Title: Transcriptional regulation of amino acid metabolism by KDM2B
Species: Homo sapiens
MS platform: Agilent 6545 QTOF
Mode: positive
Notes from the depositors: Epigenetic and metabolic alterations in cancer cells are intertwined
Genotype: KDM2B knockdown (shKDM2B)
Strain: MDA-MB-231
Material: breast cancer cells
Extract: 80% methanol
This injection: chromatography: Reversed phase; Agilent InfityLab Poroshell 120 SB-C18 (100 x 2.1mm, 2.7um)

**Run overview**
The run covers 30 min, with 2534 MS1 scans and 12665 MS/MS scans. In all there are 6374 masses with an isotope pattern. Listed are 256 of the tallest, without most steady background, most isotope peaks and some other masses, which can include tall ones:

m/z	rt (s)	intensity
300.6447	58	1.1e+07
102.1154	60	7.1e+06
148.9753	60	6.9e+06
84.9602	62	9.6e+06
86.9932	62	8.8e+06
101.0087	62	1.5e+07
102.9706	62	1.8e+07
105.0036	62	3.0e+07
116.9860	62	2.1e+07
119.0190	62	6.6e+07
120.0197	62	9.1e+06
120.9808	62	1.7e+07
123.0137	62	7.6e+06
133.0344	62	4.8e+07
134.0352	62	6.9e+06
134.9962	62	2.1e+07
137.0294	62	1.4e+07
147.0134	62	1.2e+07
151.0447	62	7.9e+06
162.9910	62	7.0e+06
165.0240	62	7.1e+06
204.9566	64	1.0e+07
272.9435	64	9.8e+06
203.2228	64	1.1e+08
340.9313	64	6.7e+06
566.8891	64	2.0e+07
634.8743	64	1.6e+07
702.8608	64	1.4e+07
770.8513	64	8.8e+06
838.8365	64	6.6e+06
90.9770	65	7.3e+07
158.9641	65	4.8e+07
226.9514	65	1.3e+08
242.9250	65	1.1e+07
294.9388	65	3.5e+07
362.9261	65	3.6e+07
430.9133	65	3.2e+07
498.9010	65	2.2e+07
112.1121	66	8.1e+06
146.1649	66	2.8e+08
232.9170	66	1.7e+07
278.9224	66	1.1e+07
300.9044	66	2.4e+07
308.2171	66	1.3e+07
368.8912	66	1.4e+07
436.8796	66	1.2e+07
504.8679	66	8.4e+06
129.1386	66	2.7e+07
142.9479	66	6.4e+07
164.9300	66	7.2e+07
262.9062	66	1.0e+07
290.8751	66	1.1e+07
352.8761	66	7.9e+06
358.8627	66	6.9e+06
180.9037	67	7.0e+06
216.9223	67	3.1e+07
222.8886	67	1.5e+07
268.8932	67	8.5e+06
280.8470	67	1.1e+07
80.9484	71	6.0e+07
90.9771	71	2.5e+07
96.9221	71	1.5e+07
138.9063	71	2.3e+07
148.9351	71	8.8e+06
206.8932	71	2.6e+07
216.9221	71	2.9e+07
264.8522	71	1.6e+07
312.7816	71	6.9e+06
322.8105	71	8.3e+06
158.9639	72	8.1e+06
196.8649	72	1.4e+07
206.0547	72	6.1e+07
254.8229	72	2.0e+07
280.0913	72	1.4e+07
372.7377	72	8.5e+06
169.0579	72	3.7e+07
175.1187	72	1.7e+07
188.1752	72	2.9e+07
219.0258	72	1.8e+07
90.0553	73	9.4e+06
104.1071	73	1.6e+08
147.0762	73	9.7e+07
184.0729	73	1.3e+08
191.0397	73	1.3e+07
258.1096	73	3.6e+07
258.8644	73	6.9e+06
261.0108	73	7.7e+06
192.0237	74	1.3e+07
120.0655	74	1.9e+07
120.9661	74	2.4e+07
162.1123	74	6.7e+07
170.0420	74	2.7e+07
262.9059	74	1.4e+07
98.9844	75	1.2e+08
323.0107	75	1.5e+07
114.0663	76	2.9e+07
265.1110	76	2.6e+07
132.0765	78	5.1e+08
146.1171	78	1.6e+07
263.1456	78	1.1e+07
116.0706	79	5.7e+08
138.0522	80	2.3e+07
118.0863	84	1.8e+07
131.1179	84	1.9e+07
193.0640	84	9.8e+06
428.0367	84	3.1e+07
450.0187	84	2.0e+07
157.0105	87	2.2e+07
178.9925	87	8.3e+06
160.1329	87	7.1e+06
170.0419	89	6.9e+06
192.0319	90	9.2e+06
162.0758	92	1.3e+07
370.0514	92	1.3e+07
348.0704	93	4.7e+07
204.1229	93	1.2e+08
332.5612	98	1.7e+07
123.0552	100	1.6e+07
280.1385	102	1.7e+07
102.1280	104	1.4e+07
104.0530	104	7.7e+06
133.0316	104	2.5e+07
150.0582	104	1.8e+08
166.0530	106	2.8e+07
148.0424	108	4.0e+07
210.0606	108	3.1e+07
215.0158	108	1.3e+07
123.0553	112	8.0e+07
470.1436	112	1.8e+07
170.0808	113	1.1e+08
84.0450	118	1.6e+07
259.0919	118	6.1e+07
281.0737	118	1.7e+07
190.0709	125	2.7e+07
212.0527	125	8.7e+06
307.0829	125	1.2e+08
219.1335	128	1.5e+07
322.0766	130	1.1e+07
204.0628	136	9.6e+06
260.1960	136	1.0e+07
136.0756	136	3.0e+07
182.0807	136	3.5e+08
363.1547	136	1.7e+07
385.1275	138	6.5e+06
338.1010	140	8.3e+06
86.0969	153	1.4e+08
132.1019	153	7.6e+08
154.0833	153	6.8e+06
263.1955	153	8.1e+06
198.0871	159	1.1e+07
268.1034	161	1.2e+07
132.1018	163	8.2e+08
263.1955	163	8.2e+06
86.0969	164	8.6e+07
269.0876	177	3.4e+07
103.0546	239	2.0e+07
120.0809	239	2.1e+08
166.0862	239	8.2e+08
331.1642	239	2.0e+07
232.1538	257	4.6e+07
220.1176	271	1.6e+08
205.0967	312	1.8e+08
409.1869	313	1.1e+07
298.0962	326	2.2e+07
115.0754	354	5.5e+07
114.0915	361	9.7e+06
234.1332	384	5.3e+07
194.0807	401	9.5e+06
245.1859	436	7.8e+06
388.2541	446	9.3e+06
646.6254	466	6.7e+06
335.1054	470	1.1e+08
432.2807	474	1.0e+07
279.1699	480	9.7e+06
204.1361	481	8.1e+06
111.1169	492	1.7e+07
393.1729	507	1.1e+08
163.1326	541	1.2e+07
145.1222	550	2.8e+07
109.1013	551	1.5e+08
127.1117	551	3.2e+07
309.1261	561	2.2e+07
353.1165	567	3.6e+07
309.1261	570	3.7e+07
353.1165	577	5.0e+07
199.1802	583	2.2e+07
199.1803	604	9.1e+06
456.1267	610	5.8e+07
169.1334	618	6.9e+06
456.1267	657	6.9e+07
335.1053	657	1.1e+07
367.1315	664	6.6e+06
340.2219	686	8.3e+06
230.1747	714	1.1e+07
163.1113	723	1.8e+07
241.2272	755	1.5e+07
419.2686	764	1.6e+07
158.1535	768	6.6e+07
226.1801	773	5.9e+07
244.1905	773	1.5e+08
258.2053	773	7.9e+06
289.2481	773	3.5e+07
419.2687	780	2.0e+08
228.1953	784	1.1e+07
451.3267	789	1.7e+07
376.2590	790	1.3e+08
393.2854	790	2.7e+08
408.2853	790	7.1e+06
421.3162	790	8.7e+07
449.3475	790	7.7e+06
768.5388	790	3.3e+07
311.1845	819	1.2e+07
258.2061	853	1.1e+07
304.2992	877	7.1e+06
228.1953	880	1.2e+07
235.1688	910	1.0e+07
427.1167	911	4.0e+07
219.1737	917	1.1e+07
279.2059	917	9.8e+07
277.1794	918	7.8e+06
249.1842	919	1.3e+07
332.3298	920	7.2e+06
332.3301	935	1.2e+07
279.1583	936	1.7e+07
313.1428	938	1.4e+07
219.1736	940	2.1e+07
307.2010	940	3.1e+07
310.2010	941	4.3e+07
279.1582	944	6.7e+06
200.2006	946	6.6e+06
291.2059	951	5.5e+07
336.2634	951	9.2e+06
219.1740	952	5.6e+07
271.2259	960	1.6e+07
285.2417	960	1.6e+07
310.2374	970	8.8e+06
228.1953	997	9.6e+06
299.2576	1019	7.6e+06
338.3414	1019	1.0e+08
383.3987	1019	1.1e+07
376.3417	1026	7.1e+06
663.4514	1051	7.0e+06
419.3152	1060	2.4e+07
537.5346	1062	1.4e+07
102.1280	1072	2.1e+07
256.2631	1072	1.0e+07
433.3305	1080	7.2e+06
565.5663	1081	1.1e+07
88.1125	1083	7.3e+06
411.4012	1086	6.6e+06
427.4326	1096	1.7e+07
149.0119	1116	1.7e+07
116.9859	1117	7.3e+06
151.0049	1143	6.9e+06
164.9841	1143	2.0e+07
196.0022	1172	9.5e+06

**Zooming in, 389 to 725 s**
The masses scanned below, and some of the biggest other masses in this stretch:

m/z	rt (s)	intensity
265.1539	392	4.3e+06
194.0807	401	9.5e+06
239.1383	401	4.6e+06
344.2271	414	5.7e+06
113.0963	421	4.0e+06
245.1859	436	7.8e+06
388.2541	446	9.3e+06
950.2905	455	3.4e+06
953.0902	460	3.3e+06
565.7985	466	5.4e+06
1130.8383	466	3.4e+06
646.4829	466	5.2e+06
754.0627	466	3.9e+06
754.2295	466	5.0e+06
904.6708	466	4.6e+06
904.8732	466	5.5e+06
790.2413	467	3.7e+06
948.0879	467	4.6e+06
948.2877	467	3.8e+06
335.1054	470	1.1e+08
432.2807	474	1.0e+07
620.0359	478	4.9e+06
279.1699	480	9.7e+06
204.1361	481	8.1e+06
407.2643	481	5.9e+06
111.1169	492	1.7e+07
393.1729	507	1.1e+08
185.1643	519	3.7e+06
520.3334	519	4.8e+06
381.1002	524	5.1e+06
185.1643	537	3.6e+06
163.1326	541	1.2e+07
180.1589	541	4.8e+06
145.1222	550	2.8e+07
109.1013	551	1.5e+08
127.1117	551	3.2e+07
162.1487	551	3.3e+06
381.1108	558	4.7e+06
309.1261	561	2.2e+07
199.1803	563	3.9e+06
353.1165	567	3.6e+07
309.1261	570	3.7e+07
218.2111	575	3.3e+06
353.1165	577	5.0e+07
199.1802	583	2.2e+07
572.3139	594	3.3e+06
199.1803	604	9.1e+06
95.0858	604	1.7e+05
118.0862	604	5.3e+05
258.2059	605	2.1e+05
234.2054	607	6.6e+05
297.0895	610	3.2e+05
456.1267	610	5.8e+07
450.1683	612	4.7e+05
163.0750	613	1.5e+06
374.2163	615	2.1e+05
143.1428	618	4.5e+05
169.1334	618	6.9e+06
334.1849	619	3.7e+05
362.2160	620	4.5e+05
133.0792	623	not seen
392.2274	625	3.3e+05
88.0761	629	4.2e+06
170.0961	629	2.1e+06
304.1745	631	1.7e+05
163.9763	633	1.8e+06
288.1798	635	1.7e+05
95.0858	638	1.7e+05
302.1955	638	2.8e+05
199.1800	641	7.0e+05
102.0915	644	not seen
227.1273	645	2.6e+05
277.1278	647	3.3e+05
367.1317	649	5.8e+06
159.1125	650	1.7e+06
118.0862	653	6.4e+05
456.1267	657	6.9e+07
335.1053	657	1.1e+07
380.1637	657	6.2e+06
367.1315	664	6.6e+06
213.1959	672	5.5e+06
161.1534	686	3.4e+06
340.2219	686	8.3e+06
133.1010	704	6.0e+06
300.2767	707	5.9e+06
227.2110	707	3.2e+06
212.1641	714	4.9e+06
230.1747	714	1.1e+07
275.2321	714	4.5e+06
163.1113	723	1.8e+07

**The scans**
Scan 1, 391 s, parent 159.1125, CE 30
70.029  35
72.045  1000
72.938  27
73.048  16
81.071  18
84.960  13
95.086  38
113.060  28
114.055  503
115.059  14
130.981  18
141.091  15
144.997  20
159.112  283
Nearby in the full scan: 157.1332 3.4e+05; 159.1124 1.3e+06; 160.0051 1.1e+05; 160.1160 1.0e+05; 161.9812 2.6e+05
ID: Tentatively N,N-dimethylmorpholine-4-carboxamide, CN(C)C(=O)N1CCOCC1 or a related isomer (C7H14N2O2, [M+H]+).
Peak assignments: m/z 72.045 C3H6NO+ (C4H9NO lost); m/z 114.055 C5H8NO2+ (C2H7N lost); m/z 159.112 C7H15N2O2+ precursor
Candidates for C7H14N2O2 [M+H]+, with the chance of each: N,N-dimethylmorpholine-4-carboxamide, CN(C)C(=O)N1CCOCC1, p=0.40; something else, p=0.60

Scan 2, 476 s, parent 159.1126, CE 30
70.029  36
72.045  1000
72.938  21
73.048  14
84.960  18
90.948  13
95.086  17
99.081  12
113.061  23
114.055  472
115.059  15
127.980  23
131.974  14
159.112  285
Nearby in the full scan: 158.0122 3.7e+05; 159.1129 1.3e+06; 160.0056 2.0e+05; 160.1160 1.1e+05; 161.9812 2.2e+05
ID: [M+H]+ of C7H14N2O2; best candidate, uncertain: N,N-dimethylmorpholine-4-carboxamide, CN(C)C(=O)N1CCOCC1.
Peak assignments: m/z 72.045 C3H6NO+ (C4H9NO lost); m/z 114.055 C5H8NO2+ (C2H7N lost); m/z 159.112 C7H15N2O2+ precursor
Candidates for C7H14N2O2 [M+H]+, with the chance of each: N,N-dimethylmorpholine-4-carboxamide, CN(C)C(=O)N1CCOCC1, p=0.55; something else, p=0.45

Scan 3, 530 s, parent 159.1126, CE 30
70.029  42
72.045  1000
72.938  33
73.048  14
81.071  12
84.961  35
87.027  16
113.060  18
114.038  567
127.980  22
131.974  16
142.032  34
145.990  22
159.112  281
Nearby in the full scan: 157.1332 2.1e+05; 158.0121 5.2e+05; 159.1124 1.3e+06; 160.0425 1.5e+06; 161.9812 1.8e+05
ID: C7H15N2O2+; most likely C7H14N2O2 as [M+H]+. No structure assigned.
Peak assignments: m/z 70.029 C3H4NO+ (C4H11NO lost); m/z 72.045 C3H6NO+ (C4H9NO lost); m/z 159.112 C7H15N2O2+ precursor
Candidates for C7H14N2O2 [M+H]+, with the chance of each: N,N-dimethylmorpholine-4-carboxamide, CN(C)C(=O)N1CCOCC1, p=0.22; something else, p=0.78

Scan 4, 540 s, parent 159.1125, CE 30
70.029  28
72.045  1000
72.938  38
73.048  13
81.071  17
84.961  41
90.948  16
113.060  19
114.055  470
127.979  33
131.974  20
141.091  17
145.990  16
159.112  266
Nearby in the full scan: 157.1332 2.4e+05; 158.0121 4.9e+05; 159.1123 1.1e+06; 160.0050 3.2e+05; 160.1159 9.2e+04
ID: [M+H]+ of C7H14N2O2; best candidate, uncertain: N,N-dimethylmorpholine-4-carboxamide, CN(C)C(=O)N1CCOCC1.
Peak assignments: m/z 72.045 C3H6NO+ (C4H9NO lost); m/z 114.055 C5H8NO2+ (C2H7N lost); m/z 159.112 C7H15N2O2+ precursor
Candidates for C7H14N2O2 [M+H]+, with the chance of each: N,N-dimethylmorpholine-4-carboxamide, CN(C)C(=O)N1CCOCC1, p=0.55; something else, p=0.45

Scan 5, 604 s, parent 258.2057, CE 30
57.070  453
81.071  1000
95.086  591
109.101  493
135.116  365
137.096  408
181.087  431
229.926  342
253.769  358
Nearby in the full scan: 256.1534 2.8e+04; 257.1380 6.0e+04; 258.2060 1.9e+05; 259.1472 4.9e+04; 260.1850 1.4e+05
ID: Composition C14H28NO3+; not identified further.
Peak assignments: m/z 57.070 C4H9+; m/z 81.071 C6H9+; m/z 95.086 C7H11+; m/z 109.101 C8H13+; m/z 137.096 C9H13O+

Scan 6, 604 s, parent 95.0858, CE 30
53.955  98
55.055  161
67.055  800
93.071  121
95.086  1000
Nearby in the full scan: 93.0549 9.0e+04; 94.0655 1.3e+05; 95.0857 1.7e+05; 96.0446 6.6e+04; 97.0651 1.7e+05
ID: Composition C7H11+; not identified further.
Peak assignments: m/z 55.055 C4H7+ (C3H4 lost); m/z 67.055 C5H7+ (C2H4 lost); m/z 95.086 C7H11+ precursor

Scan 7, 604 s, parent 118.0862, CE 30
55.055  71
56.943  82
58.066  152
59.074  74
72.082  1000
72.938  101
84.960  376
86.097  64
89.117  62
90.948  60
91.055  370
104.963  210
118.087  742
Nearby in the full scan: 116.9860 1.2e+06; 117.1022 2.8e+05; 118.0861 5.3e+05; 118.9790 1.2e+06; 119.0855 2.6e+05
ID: Composition C5H12NO2+; not identified further. Class: Carboxylic acids and derivatives.
Peak assignments: m/z 55.055 C4H7+ (CH5NO2 lost); m/z 58.066 C3H8N+ (C2H4O2 lost); m/z 72.082 C4H10N+ (CH2O2 lost); m/z 118.087 C5H12NO2+ precursor

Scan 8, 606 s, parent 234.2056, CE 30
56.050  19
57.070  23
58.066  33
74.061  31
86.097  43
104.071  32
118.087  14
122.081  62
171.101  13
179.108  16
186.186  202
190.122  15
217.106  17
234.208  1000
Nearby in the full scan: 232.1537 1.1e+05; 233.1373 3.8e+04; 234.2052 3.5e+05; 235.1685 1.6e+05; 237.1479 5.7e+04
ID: Composition C12H28NO3+; not identified further.
Peak assignments: m/z 56.050 C3H6N+; m/z 57.070 C4H9+; m/z 58.066 C3H8N+; m/z 74.061 C3H8NO+; m/z 86.097 C5H12N+; m/z 104.071 C4H10NO2+; m/z 118.087 C5H12NO2+; m/z 122.081 C4H12NO3+; m/z 186.186 C11H24NO+ (CH4O2 lost); m/z 234.208 C12H28NO3+ precursor

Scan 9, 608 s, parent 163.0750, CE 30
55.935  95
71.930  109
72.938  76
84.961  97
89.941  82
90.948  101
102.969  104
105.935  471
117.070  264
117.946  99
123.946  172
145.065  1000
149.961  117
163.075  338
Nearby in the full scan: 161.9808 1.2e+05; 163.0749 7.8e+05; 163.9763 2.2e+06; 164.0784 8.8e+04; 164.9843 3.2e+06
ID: C10H11O2+; most likely C10H10O2 as [M+H]+. No structure assigned.
Peak assignments: m/z 117.070 C9H9+ (CH2O2 lost); m/z 145.065 C10H9O+ (H2O lost); m/z 163.075 C10H11O2+ precursor

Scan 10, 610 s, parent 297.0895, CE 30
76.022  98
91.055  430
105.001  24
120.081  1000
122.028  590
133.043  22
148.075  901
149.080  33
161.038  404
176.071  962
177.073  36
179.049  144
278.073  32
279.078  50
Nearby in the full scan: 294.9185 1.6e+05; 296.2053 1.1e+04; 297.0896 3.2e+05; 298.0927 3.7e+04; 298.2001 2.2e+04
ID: C13H17N2O4S+; most likely C13H16N2O4S as [M+H]+. No structure assigned. Class: Carboxylic acids and derivatives.
Peak assignments: m/z 76.022 C2H6NS+; m/z 91.055 C7H7+; m/z 120.081 C8H10N+; m/z 122.028 C3H8NO2S+; m/z 176.071 C10H10NO2+; m/z 179.049 C5H11N2O3S+
Candidates for C13H16N2O4S [M+H]+, with the chance of each: O=C(Cc1ccccc1)NCC(=O)NC(CS)C(=O)O (in silico), p=0.22; something else, p=0.78

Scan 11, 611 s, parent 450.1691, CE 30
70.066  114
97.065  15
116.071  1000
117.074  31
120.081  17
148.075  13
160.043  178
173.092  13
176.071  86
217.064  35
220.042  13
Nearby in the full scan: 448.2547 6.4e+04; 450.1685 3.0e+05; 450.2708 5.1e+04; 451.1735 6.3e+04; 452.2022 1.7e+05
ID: Composition C21H28N3O6S+; not identified further.
Peak assignments: m/z 70.066 C4H8N+; m/z 116.071 C5H10NO2+; m/z 160.043 C6H10NO2S+; m/z 176.071 C10H10NO2+

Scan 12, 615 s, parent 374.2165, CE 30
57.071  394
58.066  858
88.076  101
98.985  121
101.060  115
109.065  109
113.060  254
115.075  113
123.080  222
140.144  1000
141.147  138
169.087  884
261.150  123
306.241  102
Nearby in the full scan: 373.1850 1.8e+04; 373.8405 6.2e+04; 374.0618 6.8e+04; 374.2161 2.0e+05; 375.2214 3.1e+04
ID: Composition C18H32NO7+; not identified further.
Peak assignments: m/z 57.071 C4H9+; m/z 101.060 C5H9O2+; m/z 109.065 C7H9O+; m/z 113.060 C6H9O2+; m/z 115.075 C6H11O2+; m/z 123.080 C8H11O+; m/z 169.087 C9H13O3+; m/z 261.150 C16H21O3+

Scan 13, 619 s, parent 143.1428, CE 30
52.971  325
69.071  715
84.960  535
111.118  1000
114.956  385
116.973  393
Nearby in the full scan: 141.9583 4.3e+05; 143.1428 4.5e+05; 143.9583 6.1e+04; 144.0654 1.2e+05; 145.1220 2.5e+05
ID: Composition C9H19O+; not identified further.
Peak assignments: m/z 69.071 C5H9+ (C4H10O lost); m/z 111.118 C8H15+ (CH4O lost)
Candidates for C9H18O [M+H]+, with the chance of each: 3,3,5-Trimethylcyclohexanol, CC1CC(O)CC(C)(C)C1, p=0.19; 8-methoxyoct-1-ene, C=CCCCCCCOC, p=0.12; something else, p=0.69

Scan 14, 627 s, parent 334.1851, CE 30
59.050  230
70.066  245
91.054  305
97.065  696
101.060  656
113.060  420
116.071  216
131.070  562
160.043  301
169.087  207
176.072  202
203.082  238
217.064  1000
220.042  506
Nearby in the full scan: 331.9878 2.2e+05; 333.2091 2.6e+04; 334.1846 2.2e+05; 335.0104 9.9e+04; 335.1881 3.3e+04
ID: Composition C15H28NO7+; not identified further. A better scan would help confirm this.
Peak assignments: m/z 59.050 C3H7O+; m/z 91.054 C7H7+; m/z 97.065 C6H9O+; m/z 101.060 C5H9O2+; m/z 113.060 C6H9O2+; m/z 169.087 C9H13O3+; m/z 176.072 C10H10NO2+

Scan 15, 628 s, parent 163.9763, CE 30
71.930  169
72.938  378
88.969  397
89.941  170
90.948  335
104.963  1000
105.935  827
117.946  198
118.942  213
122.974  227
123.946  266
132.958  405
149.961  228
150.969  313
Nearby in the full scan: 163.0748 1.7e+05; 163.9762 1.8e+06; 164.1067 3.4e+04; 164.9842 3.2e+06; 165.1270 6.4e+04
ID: Likely inorganic or metal-containing ion.

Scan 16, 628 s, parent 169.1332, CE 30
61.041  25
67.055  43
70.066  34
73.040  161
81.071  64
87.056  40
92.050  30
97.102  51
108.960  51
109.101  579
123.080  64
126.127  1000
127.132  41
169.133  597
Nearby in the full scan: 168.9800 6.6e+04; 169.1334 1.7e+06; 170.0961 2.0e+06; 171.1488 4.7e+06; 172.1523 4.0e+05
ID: C9H17N2O+; most likely C9H16N2O as [M+H]+. No structure assigned.
Peak assignments: m/z 67.055 C5H7+; m/z 73.040 C2H5N2O+ (C7H12 lost); m/z 81.071 C6H9+ (C3H8N2O lost); m/z 97.102 C7H13+ (C2H4N2O lost); m/z 109.101 C8H13+ (CH4N2O lost); m/z 123.080 C8H11O+ (CH6N2 lost); m/z 126.127 C8H16N+ (HNCO lost); m/z 169.133 C9H17N2O+ precursor

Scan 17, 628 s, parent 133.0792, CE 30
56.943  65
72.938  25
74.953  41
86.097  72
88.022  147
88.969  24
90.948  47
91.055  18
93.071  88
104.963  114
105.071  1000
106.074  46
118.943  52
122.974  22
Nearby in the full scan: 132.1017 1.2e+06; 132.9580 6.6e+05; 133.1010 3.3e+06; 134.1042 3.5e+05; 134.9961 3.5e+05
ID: Tentative composition C5H13N2S+. Much of the strong signal is not assigned to this ion.

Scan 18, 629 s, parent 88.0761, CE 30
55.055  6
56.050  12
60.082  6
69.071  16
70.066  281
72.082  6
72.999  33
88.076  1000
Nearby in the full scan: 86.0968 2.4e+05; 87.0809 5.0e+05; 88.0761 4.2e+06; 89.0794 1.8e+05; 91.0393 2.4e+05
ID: Composition C4H10NO+; not identified further.
Peak assignments: m/z 56.050 C3H6N+ (CH4O lost); m/z 70.066 C4H8N+ (H2O lost); m/z 88.076 C4H10NO+ precursor
Candidates, with the chance of each: Diethanolamine, OCCNCCO as [M+H-H2O]+, p=0.28; 1,2-dimethylaziridin-2-ol, CN1CC1(C)O as [M+H]+, p=0.05; 2-(1-Aziridinyl)ethanol, OCCN1CC1 as [M+H]+, p=0.04; something else, p=0.63

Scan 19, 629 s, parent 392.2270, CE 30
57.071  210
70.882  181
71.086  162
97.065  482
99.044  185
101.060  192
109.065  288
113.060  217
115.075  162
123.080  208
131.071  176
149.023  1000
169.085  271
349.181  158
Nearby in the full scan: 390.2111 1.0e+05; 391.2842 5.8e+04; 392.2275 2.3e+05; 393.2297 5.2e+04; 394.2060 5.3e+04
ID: C18H34NO8+; most likely C18H30O8 as [M+NH4]+. No structure assigned.
Peak assignments: m/z 57.071 C4H9+; m/z 71.086 C5H11+; m/z 97.065 C6H9O+; m/z 99.044 C5H7O2+; m/z 101.060 C5H9O2+; m/z 109.065 C7H9O+; m/z 113.060 C6H9O2+; m/z 115.075 C6H11O2+; m/z 123.080 C8H11O+; m/z 131.071 C6H11O3+; m/z 149.023 C8H5O3+

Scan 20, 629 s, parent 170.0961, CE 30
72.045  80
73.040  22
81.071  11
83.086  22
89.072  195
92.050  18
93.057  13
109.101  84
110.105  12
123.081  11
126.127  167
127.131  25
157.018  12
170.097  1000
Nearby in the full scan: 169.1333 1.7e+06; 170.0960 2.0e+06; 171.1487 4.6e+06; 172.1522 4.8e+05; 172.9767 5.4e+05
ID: Tentative composition C12H12N+.

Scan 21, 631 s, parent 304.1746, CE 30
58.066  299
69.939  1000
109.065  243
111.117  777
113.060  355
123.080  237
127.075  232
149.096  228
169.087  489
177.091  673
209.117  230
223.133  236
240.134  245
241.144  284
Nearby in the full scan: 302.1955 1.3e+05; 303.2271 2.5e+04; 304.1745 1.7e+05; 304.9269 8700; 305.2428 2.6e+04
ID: Tentative composition C14H26NO6+. A better scan would help confirm this.
Peak assignments: m/z 58.066 C3H8N+; m/z 109.065 C7H9O+; m/z 111.117 C8H15+; m/z 113.060 C6H9O2+; m/z 123.080 C8H11O+; m/z 149.096 C10H13O+; m/z 169.087 C9H13O3+; m/z 177.091 C11H13O2+; m/z 209.117 C12H17O3+; m/z 223.133 C13H19O3+; m/z 241.144 C13H21O4+ (CH5NO2 lost)

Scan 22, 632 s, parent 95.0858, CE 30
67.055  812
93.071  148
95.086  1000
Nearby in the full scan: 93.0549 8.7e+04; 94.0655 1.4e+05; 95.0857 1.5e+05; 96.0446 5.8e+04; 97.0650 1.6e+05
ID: Composition C7H11+; not identified further.
Peak assignments: m/z 67.055 C5H7+ (C2H4 lost); m/z 95.086 C7H11+ precursor

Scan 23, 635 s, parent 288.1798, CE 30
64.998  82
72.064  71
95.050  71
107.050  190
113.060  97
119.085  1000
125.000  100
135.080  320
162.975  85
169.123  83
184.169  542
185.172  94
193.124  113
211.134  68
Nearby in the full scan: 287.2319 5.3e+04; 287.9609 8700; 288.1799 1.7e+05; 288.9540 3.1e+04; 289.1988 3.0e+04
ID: Composition C14H26NO5+; not identified further.
Peak assignments: m/z 95.050 C6H7O+; m/z 107.050 C7H7O+; m/z 113.060 C6H9O2+; m/z 119.085 C9H11+; m/z 135.080 C9H11O+; m/z 169.123 C10H17O2+; m/z 184.169 C11H22NO+; m/z 193.124 C12H17O2+; m/z 211.134 C12H19O3+ (C2H7NO2 lost)

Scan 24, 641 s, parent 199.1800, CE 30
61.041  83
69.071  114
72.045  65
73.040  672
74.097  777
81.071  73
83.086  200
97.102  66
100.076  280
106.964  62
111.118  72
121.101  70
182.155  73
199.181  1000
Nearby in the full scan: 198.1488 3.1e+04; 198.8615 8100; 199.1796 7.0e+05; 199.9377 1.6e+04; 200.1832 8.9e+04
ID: C11H23N2O+; most likely C11H22N2O as [M+H]+. No structure assigned.
Peak assignments: m/z 69.071 C5H9+; m/z 72.045 C3H6NO+; m/z 73.040 C2H5N2O+; m/z 74.097 C4H12N+; m/z 81.071 C6H9+; m/z 83.086 C6H11+; m/z 97.102 C7H13+; m/z 100.076 C5H10NO+ (C6H13N lost); m/z 111.118 C8H15+ (C3H8N2O lost); m/z 121.101 C9H13+; m/z 182.155 C11H20NO+ (NH3 lost); m/z 199.181 C11H23N2O+ precursor
Candidates for C11H22N2O [M+H]+, with the chance of each: 3-cyclohexyl-1,1-diethylurea, CCN(CC)C(=O)NC1CCCCC1, p=0.10; something else, p=0.90

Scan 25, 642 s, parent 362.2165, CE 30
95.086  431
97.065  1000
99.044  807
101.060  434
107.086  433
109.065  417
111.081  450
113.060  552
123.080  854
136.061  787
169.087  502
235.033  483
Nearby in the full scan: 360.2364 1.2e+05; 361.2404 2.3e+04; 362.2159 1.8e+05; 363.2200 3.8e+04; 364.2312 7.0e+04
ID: Composition C17H32NO7+; not identified further.
Peak assignments: m/z 95.086 C7H11+; m/z 97.065 C6H9O+; m/z 99.044 C5H7O2+; m/z 101.060 C5H9O2+; m/z 107.086 C8H11+; m/z 109.065 C7H9O+; m/z 111.081 C7H11O+; m/z 113.060 C6H9O2+; m/z 123.080 C8H11O+; m/z 169.087 C9H13O3+

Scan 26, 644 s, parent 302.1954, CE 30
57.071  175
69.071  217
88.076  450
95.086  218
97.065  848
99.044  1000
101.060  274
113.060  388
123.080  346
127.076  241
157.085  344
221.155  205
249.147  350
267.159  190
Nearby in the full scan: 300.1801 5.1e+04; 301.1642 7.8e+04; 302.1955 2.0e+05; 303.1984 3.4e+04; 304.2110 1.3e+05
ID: Composition C15H28NO5+; not identified further.
Peak assignments: m/z 57.071 C4H9+; m/z 69.071 C5H9+; m/z 95.086 C7H11+; m/z 97.065 C6H9O+; m/z 99.044 C5H7O2+; m/z 101.060 C5H9O2+; m/z 113.060 C6H9O2+; m/z 123.080 C8H11O+; m/z 127.076 C7H11O2+; m/z 221.155 C14H21O2+; m/z 267.159 C15H23O4+ (H2O + NH3 lost)

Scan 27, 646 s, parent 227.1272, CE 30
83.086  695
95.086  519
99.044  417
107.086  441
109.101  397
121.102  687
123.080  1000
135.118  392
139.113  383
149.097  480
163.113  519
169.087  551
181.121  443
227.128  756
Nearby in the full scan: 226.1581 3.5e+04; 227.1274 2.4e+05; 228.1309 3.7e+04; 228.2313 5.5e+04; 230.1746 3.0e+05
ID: Composition C12H19O4+; not identified further. May be an in-source fragment.
Peak assignments: m/z 83.086 C6H11+; m/z 95.086 C7H11+; m/z 99.044 C5H7O2+; m/z 107.086 C8H11+; m/z 109.101 C8H13+; m/z 121.102 C9H13+; m/z 123.080 C8H11O+; m/z 135.118 C10H15+ (C2H4O4 lost); m/z 139.113 C9H15O+ (C3H4O3 lost); m/z 149.097 C10H13O+ (C2H6O3 lost); m/z 163.113 C11H15O+ (CH2O2 + H2O lost); m/z 169.087 C9H13O3+ (C3H6O lost); m/z 227.128 C12H19O4+ precursor

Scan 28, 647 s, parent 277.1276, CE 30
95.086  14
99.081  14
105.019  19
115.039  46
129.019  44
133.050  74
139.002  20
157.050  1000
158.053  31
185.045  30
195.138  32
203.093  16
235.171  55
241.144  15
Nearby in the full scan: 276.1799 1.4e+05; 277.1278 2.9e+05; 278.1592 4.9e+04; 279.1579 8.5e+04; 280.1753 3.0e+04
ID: C12H20O7, seen as [M+H]+. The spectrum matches Triethyl citrate, CCOC(=O)CC(O)(CC(=O)OCC)C(=O)OCC (MSI level 2).
Peak assignments: m/z 105.019 C3H5O4+; m/z 115.039 C5H7O3+; m/z 129.019 C5H5O4+; m/z 133.050 C5H9O4+; m/z 157.050 C7H9O4+; m/z 203.093 C9H15O5+ (C3H6O2 lost)

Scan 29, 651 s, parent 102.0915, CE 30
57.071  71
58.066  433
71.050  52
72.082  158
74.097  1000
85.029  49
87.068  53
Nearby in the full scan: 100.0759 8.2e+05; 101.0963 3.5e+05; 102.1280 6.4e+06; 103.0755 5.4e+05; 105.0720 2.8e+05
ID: Composition C5H12NO+; not identified further.
Peak assignments: m/z 57.071 C4H9+ (CH3NO lost); m/z 58.066 C3H8N+ (C2H4O lost); m/z 71.050 C4H7O+ (CH5N lost); m/z 72.082 C4H10N+ (CH2O lost); m/z 74.097 C4H12N+ (CO lost)

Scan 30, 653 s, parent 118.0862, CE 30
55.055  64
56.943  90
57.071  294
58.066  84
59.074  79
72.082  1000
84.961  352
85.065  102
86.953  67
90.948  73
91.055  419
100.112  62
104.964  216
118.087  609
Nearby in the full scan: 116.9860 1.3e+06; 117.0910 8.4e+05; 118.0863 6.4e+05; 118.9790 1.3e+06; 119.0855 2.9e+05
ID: Composition C5H12NO2+; not identified further. Class: Carboxylic acids and derivatives.
Peak assignments: m/z 55.055 C4H7+ (CH5NO2 lost); m/z 57.071 C4H9+ (CH3NO2 lost); m/z 58.066 C3H8N+ (C2H4O2 lost); m/z 72.082 C4H10N+ (CH2O2 lost); m/z 118.087 C5H12NO2+ precursor

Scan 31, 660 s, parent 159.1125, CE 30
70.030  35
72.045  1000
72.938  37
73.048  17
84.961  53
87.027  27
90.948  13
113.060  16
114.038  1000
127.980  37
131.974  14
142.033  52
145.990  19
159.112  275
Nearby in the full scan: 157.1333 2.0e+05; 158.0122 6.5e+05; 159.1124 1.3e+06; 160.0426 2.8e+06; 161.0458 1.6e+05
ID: C7H15N2O2+; most likely C7H14N2O2 as [M+H]+. No structure assigned.
Peak assignments: m/z 72.045 C3H6NO+ (C4H9NO lost); m/z 159.112 C7H15N2O2+ precursor
Candidates for C7H14N2O2 [M+H]+, with the chance of each: N,N-dimethylmorpholine-4-carboxamide, CN(C)C(=O)N1CCOCC1, p=0.35; something else, p=0.65

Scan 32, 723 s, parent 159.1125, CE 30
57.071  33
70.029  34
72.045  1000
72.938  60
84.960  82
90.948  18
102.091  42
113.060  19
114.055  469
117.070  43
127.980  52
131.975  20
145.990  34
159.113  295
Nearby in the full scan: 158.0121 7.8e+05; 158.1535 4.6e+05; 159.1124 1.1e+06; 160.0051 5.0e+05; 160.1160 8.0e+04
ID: [M+H]+ of C7H14N2O2; best candidate, uncertain: N,N-dimethylmorpholine-4-carboxamide, CN(C)C(=O)N1CCOCC1.
Peak assignments: m/z 72.045 C3H6NO+ (C4H9NO lost); m/z 102.091 C5H12NO+ (C2H3NO lost); m/z 114.055 C5H8NO2+ (C2H7N lost); m/z 159.113 C7H15N2O2+ precursor
Candidates for C7H14N2O2 [M+H]+, with the chance of each: N,N-dimethylmorpholine-4-carboxamide, CN(C)C(=O)N1CCOCC1, p=0.55; something else, p=0.45

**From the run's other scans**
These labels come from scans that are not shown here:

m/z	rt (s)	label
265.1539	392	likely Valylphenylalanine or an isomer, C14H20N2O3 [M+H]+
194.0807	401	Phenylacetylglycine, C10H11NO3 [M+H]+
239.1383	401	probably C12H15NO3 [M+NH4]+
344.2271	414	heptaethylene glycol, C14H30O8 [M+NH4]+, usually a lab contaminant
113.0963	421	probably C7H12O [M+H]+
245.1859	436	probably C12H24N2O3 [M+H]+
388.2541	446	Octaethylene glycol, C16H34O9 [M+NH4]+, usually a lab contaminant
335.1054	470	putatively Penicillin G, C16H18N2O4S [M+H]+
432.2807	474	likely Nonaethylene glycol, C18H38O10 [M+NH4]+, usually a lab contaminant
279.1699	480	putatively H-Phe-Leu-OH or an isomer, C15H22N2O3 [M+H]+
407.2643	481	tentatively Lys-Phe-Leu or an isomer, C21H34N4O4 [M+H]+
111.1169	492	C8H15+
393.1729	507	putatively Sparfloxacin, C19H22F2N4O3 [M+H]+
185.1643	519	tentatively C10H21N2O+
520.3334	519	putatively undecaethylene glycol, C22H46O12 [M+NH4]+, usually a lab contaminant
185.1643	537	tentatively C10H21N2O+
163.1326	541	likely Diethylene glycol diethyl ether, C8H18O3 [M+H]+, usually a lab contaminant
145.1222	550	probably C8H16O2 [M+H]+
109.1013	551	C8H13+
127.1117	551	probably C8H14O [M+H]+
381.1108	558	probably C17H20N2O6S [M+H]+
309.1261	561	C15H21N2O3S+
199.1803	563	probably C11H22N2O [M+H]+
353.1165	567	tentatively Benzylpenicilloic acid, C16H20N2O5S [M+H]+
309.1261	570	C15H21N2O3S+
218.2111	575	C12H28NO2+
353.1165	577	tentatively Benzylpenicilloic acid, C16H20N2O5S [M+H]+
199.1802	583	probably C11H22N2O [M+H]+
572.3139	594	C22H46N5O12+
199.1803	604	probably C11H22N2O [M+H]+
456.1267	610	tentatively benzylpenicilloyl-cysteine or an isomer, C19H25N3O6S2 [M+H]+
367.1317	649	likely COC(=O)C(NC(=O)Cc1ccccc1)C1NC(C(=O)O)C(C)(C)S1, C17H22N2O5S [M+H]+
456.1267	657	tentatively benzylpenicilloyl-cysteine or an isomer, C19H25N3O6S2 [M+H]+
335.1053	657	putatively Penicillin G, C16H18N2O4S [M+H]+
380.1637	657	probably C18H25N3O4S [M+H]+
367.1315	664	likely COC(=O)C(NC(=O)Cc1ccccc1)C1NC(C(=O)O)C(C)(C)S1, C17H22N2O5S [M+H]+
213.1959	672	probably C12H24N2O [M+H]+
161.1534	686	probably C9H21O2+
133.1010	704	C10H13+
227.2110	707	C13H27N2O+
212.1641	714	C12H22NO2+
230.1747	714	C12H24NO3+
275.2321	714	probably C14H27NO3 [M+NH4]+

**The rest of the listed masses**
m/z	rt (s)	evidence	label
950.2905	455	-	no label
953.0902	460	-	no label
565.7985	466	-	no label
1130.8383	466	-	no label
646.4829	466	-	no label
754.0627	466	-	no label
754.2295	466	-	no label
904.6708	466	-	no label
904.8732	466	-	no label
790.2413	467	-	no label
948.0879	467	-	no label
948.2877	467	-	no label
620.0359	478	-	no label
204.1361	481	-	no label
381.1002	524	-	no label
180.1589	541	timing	probably [M+NH4]+ of the molecule that gives 163.1326 (likely Diethylene glycol diethyl ether), usually a lab contaminant
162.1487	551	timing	probably [M+NH4]+ of the molecule that gives 145.1222 (C8H16O2)
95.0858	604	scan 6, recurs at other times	C7H11+ (perhaps background, or a peak's tail)
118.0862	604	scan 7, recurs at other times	C5H12NO2+ (perhaps background, or a peak's tail)
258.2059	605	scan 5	C14H28NO3+
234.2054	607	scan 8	C12H28NO3+
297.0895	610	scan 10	probably C13H16N2O4S [M+H]+
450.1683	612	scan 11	C21H28N3O6S+
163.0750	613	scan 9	probably C10H10O2 [M+H]+
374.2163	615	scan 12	C18H32NO7+
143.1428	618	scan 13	C9H19O+
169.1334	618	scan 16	probably C9H16N2O [M+H]+
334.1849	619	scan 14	probably C15H28NO7+
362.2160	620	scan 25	C17H32NO7+
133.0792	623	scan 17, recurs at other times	tentatively C5H13N2S+ (the spectrum may be mixed) (not in the survey scan, so doubtful) (perhaps background, or a peak's tail)
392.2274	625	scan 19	probably C18H30O8 [M+NH4]+
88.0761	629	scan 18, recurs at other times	C4H10NO+ (perhaps background, or a peak's tail)
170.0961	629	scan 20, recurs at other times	tentatively C12H12N+ (perhaps background, or a peak's tail)
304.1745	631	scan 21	tentatively C14H26NO6+
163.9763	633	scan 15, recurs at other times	probably an inorganic or metal-containing ion (perhaps background, or a peak's tail)
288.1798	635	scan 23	C14H26NO5+
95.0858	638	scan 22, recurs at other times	C7H11+ (perhaps background, or a peak's tail)
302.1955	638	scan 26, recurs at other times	C15H28NO5+ (perhaps background, or a peak's tail)
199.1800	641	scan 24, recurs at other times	probably C11H22N2O [M+H]+ (perhaps background, or a peak's tail)
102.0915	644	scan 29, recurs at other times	C5H12NO+ (not in the survey scan, so doubtful) (perhaps background, or a peak's tail)
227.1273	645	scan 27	C12H19O4+
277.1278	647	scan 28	putatively Triethyl citrate, C12H20O7 [M+H]+, usually a lab contaminant
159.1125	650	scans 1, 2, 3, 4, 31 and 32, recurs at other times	tentatively N,N-dimethylmorpholine-4-carboxamide or an isomer, C7H14N2O2 [M+H]+ (perhaps background, or a peak's tail)
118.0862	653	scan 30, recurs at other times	C5H12NO2+ (perhaps background, or a peak's tail)
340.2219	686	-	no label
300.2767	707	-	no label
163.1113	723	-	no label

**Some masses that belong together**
- At 541 s, 2 masses probably come from one molecule, likely Diethylene glycol diethyl ether (C8H18O3), usually a lab contaminant: 163.1326 [M+H]+ and 180.1589 [M+NH4]+.
- At 550 s, 2 masses probably come from one molecule, C8H16O2: 145.1222 [M+H]+ and 162.1487 [M+NH4]+.